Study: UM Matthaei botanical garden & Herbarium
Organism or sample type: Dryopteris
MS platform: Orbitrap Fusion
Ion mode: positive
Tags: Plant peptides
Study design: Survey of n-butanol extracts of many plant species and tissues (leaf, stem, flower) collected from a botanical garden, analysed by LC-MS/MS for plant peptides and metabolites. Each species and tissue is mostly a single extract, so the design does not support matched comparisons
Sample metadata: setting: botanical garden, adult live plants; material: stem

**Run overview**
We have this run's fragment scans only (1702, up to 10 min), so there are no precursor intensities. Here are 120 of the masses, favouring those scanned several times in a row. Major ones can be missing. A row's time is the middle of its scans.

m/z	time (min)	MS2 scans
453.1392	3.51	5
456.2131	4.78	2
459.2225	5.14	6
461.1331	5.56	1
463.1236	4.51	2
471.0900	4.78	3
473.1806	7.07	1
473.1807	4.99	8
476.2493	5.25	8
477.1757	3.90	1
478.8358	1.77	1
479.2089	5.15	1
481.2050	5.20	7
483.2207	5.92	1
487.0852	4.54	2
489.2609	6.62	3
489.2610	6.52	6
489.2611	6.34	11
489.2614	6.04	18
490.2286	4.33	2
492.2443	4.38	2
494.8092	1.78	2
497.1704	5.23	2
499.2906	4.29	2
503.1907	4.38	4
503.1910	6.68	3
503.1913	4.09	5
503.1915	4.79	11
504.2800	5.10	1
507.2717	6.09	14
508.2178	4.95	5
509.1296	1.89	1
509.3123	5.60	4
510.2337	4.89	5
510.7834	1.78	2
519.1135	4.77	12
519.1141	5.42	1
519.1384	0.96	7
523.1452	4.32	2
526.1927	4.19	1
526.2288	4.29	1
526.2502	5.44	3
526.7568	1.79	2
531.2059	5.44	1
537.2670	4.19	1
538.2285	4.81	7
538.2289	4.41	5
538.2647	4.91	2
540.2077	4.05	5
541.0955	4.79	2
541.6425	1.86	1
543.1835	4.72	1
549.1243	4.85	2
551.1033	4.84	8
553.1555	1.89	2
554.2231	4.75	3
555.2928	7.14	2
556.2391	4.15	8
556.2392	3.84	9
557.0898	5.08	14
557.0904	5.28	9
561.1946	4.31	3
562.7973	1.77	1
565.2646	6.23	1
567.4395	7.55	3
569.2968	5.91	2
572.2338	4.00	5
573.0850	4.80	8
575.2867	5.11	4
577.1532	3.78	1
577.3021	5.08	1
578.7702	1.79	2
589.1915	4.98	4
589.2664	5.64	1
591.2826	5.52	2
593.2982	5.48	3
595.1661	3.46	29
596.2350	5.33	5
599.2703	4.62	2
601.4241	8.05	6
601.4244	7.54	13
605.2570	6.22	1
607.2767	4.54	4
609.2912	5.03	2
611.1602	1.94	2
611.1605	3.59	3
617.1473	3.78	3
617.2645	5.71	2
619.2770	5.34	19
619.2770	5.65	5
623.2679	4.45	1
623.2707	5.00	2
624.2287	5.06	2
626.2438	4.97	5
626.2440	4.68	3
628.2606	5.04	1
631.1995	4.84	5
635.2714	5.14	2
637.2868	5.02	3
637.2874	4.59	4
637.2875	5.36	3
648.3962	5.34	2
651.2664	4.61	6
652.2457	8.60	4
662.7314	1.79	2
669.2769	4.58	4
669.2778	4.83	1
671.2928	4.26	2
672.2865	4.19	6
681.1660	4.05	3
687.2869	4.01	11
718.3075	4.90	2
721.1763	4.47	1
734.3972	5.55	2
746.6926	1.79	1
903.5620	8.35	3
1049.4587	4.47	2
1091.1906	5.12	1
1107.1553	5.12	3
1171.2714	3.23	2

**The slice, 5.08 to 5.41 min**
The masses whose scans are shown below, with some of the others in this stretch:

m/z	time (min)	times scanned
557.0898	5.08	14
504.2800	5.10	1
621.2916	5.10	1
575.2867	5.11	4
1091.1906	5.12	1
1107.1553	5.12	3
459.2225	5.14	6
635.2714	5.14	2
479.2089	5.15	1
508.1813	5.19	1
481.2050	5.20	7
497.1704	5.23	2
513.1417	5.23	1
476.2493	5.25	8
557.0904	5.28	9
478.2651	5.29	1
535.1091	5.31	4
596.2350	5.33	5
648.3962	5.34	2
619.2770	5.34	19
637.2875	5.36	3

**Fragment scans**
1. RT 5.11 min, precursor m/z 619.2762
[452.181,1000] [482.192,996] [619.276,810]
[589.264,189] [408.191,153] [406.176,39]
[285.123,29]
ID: C33H39N4O8+; most likely C33H38N4O8 as [M+H]+. No structure assigned.

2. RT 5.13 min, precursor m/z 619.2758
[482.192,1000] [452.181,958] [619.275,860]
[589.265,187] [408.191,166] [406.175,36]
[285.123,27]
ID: C33H39N4O8+; most likely C33H38N4O8 as [M+H]+. No structure assigned.

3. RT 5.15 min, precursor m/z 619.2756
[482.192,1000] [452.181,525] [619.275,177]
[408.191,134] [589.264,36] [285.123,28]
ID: C33H39N4O8+; most likely C33H38N4O8 as [M+H]+. No structure assigned.

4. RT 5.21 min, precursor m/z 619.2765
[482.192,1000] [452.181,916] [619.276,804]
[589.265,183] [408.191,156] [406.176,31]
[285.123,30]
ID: C33H39N4O8+; most likely C33H38N4O8 as [M+H]+. No structure assigned.

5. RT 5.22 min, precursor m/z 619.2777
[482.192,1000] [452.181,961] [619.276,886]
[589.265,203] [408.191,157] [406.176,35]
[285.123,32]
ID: C33H39N4O8+; most likely C33H38N4O8 as [M+H]+. No structure assigned.

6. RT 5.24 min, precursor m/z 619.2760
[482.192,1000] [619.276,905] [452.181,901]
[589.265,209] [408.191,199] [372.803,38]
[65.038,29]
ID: C33H39N4O8+; most likely C33H38N4O8 as [M+H]+. No structure assigned.

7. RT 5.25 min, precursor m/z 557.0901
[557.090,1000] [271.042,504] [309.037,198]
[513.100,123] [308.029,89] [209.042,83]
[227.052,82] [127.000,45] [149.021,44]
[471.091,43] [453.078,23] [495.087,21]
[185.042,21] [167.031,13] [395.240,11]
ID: C24H22NaO14+; most likely C24H22O14 as [M+Na]+. No structure assigned. Likely class: Flavonoids.
Possible structures for C24H22O14 [M+Na]+ (probability): 49% UNII-Y21Y84KXUM, O=C(O)CC(=O)OCC1OC(Oc2c(-c3ccc(O)cc3)oc3cc(O)cc(O)c3c2=O)C(O)C(O)C1O; 13% O=C(O)CC(=O)OC1C(O)C(CO)OC(Oc2c(-c3ccc(O)cc3)oc3cc(O)cc(O)c3c2=O)C1O; 11% O=C(O)CC(=O)OC1C(CO)OC(Oc2c(-c3ccc(O)cc3)oc3cc(O)cc(O)c3c2=O)C(O)C1O; 27% not listed

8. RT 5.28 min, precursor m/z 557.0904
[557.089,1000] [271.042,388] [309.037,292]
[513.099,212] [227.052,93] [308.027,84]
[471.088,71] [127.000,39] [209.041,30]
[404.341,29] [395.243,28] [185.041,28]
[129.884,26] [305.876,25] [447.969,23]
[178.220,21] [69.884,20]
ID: C24H22NaO14+; most likely C24H22O14 as [M+Na]+. No structure assigned. Likely class: Flavonoids.
Possible structures for C24H22O14 [M+Na]+ (probability): 49% UNII-Y21Y84KXUM, O=C(O)CC(=O)OCC1OC(Oc2c(-c3ccc(O)cc3)oc3cc(O)cc(O)c3c2=O)C(O)C(O)C1O; 13% O=C(O)CC(=O)OC1C(O)C(CO)OC(Oc2c(-c3ccc(O)cc3)oc3cc(O)cc(O)c3c2=O)C1O; 11% O=C(O)CC(=O)OC1C(CO)OC(Oc2c(-c3ccc(O)cc3)oc3cc(O)cc(O)c3c2=O)C(O)C1O; 27% not listed

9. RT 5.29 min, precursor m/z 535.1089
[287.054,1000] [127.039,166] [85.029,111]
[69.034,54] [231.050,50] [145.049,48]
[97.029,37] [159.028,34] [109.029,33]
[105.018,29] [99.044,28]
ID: Likely UNII-Y21Y84KXUM, O=C(O)CC(=O)OCC1OC(Oc2c(-c3ccc(O)cc3)oc3cc(O)cc(O)c3c2=O)C(O)C(O)C1O or a close isomer (C24H22O14, [M+H]+). Likely class: Flavonoids.

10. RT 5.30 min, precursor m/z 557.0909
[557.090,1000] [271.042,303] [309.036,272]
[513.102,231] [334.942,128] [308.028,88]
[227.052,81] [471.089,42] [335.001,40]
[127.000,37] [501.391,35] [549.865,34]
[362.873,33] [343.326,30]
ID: C24H22NaO14+; most likely C24H22O14 as [M+Na]+. No structure assigned. Likely class: Flavonoids.
Possible structures for C24H22O14 [M+Na]+ (probability): 49% UNII-Y21Y84KXUM, O=C(O)CC(=O)OCC1OC(Oc2c(-c3ccc(O)cc3)oc3cc(O)cc(O)c3c2=O)C(O)C(O)C1O; 13% O=C(O)CC(=O)OC1C(O)C(CO)OC(Oc2c(-c3ccc(O)cc3)oc3cc(O)cc(O)c3c2=O)C1O; 11% O=C(O)CC(=O)OC1C(CO)OC(Oc2c(-c3ccc(O)cc3)oc3cc(O)cc(O)c3c2=O)C(O)C1O; 27% not listed

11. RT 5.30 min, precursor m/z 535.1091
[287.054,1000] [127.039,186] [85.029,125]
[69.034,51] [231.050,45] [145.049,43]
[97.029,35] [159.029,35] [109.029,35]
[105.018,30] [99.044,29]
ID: Likely UNII-Y21Y84KXUM, O=C(O)CC(=O)OCC1OC(Oc2c(-c3ccc(O)cc3)oc3cc(O)cc(O)c3c2=O)C(O)C(O)C1O or a close isomer (C24H22O14, [M+H]+). Likely class: Flavonoids.

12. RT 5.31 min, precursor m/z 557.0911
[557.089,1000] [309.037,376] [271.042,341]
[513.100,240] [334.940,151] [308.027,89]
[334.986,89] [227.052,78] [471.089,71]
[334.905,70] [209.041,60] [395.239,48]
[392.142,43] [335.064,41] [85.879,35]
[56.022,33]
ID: C24H22NaO14+; most likely C24H22O14 as [M+Na]+. No structure assigned. Likely class: Flavonoids.
Possible structures for C24H22O14 [M+Na]+ (probability): 49% UNII-Y21Y84KXUM, O=C(O)CC(=O)OCC1OC(Oc2c(-c3ccc(O)cc3)oc3cc(O)cc(O)c3c2=O)C(O)C(O)C1O; 13% O=C(O)CC(=O)OC1C(O)C(CO)OC(Oc2c(-c3ccc(O)cc3)oc3cc(O)cc(O)c3c2=O)C1O; 11% O=C(O)CC(=O)OC1C(CO)OC(Oc2c(-c3ccc(O)cc3)oc3cc(O)cc(O)c3c2=O)C(O)C1O; 27% not listed

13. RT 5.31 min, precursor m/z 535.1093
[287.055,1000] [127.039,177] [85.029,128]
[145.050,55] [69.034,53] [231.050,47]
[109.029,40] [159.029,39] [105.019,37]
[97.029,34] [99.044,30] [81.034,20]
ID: Likely UNII-Y21Y84KXUM, O=C(O)CC(=O)OCC1OC(Oc2c(-c3ccc(O)cc3)oc3cc(O)cc(O)c3c2=O)C(O)C(O)C1O or a close isomer (C24H22O14, [M+H]+). Likely class: Flavonoids.

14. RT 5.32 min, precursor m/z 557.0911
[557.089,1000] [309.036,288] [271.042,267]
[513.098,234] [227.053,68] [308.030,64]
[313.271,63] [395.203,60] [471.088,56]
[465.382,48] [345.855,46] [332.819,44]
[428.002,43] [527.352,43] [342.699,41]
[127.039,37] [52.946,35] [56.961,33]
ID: Ion formula C24H22NaO14+; adduct and structure open. A better scan would help confirm this.
Possible structures for C24H22O14 [M+Na]+ (probability): 9% UNII-Y21Y84KXUM, O=C(O)CC(=O)OCC1OC(Oc2c(-c3ccc(O)cc3)oc3cc(O)cc(O)c3c2=O)C(O)C(O)C1O; 5% O=C1C=CC(O)(c2coc3cc(OC4OC(COC(=O)CC(=O)O)C(O)C(O)C4O)cc(O)c3c2=O)C=C1; 4% O=C(O)CC(=O)OCC1OC(c2c(-c3ccc(O)c(O)c3)oc3cc(O)cc(O)c3c2=O)C(O)C(O)C1O; 3% O=C(O)CC(=O)OCC1OC(Oc2cc(O)cc3oc(-c4ccc(O)c(O)c4)cc(=O)c23)C(O)C(O)C1O; 79% not listed

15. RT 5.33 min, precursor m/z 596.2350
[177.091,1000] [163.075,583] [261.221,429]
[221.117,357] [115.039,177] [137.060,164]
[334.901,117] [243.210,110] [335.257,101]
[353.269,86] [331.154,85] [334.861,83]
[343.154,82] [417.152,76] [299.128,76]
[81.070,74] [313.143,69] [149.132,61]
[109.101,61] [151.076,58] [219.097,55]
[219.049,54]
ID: Tentative composition C28H38NO13+.

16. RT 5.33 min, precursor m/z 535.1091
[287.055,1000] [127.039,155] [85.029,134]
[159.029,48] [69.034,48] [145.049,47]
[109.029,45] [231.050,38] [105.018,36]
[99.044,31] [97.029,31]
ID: Likely UNII-Y21Y84KXUM, O=C(O)CC(=O)OCC1OC(Oc2c(-c3ccc(O)cc3)oc3cc(O)cc(O)c3c2=O)C(O)C(O)C1O or a close isomer (C24H22O14, [M+H]+). Likely class: Flavonoids.

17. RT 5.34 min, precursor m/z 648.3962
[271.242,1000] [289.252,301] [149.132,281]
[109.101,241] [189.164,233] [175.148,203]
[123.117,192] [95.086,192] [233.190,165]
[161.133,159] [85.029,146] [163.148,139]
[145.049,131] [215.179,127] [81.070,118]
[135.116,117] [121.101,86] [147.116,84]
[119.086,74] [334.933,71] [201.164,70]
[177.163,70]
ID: [M+NH4]+ of C32H54O12; a weak lead is Lyciumoside I, C=CC(C)(CCC=C(C)CCC=C(C)CCC=C(C)COC1OC(CO)C(O)C(O)C1O)OC1OC(CO)C(O)C(O)C1O or something close to it. Likely class: Prenol lipids.

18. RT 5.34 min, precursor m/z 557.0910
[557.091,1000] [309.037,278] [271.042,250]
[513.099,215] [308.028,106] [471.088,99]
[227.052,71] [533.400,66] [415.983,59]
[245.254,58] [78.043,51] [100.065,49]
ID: C24H22NaO14+; most likely C24H22O14 as [M+Na]+. No structure assigned. Likely class: Flavonoids.
Possible structures for C24H22O14 [M+Na]+ (probability): 49% UNII-Y21Y84KXUM, O=C(O)CC(=O)OCC1OC(Oc2c(-c3ccc(O)cc3)oc3cc(O)cc(O)c3c2=O)C(O)C(O)C1O; 13% O=C(O)CC(=O)OC1C(O)C(CO)OC(Oc2c(-c3ccc(O)cc3)oc3cc(O)cc(O)c3c2=O)C1O; 11% O=C(O)CC(=O)OC1C(CO)OC(Oc2c(-c3ccc(O)cc3)oc3cc(O)cc(O)c3c2=O)C(O)C1O; 27% not listed

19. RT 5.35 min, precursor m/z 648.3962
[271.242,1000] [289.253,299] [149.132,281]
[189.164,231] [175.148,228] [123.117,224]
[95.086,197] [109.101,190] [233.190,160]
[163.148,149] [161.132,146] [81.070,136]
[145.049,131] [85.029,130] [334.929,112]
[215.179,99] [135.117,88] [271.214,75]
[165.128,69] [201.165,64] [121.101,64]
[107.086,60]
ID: [M+NH4]+ of C32H54O12; a weak lead is Lyciumoside I, C=CC(C)(CCC=C(C)CCC=C(C)CCC=C(C)COC1OC(CO)C(O)C(O)C1O)OC1OC(CO)C(O)C(O)C1O or something close to it. Likely class: Prenol lipids.

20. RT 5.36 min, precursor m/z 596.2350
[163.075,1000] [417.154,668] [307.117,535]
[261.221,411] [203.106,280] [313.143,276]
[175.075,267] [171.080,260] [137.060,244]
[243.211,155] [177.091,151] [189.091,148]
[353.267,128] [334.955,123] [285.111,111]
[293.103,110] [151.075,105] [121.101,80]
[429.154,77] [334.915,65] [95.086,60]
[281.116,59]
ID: C28H38NO13+; most likely C28H34O13 as [M+NH4]+. No structure assigned.

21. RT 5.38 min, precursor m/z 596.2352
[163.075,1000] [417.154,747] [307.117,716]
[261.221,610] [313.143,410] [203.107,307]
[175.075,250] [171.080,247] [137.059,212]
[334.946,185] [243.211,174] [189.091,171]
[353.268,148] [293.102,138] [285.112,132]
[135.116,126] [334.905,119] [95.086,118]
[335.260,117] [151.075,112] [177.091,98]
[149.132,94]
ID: C28H38NO13+; most likely C28H34O13 as [M+NH4]+. No structure assigned.

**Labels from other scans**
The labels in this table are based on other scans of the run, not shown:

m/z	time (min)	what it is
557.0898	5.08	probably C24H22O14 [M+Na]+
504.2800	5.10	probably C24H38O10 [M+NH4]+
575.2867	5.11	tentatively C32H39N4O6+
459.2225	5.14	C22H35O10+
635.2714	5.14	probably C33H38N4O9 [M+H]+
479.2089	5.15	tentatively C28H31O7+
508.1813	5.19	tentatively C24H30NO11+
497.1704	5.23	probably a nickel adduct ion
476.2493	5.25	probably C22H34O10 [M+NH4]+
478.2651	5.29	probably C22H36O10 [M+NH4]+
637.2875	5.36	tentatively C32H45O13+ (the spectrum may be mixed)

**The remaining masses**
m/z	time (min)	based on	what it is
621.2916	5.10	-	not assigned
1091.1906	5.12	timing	probably [2M+Na]+ of the molecule that gives 557.0898 (C24H22O14)
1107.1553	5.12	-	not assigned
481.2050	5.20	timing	probably [M+Na]+ of the molecule that gives 476.2493 (C22H34O10)
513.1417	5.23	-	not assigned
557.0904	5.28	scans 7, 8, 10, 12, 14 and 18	probably C24H22O14 [M+Na]+
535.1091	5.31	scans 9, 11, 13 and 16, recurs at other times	likely UNII-Y21Y84KXUM or an isomer, C24H22O14 [M+H]+ (perhaps background, or a peak's tail)
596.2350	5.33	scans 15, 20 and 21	probably C28H34O13 [M+NH4]+
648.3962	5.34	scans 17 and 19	tentatively Lyciumoside I or an isomer, C32H54O12 [M+NH4]+
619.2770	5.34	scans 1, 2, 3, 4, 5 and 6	probably C33H38N4O8 [M+H]+

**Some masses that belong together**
- At 5.08 min, 2 masses probably come from one molecule, C24H22O14: 557.0898 [M+Na]+ and 1091.1906 [2M+Na]+.
- At 5.25 min, 2 masses probably come from one molecule, C22H34O10: 476.2493 [M+NH4]+ and 481.2050 [M+Na]+.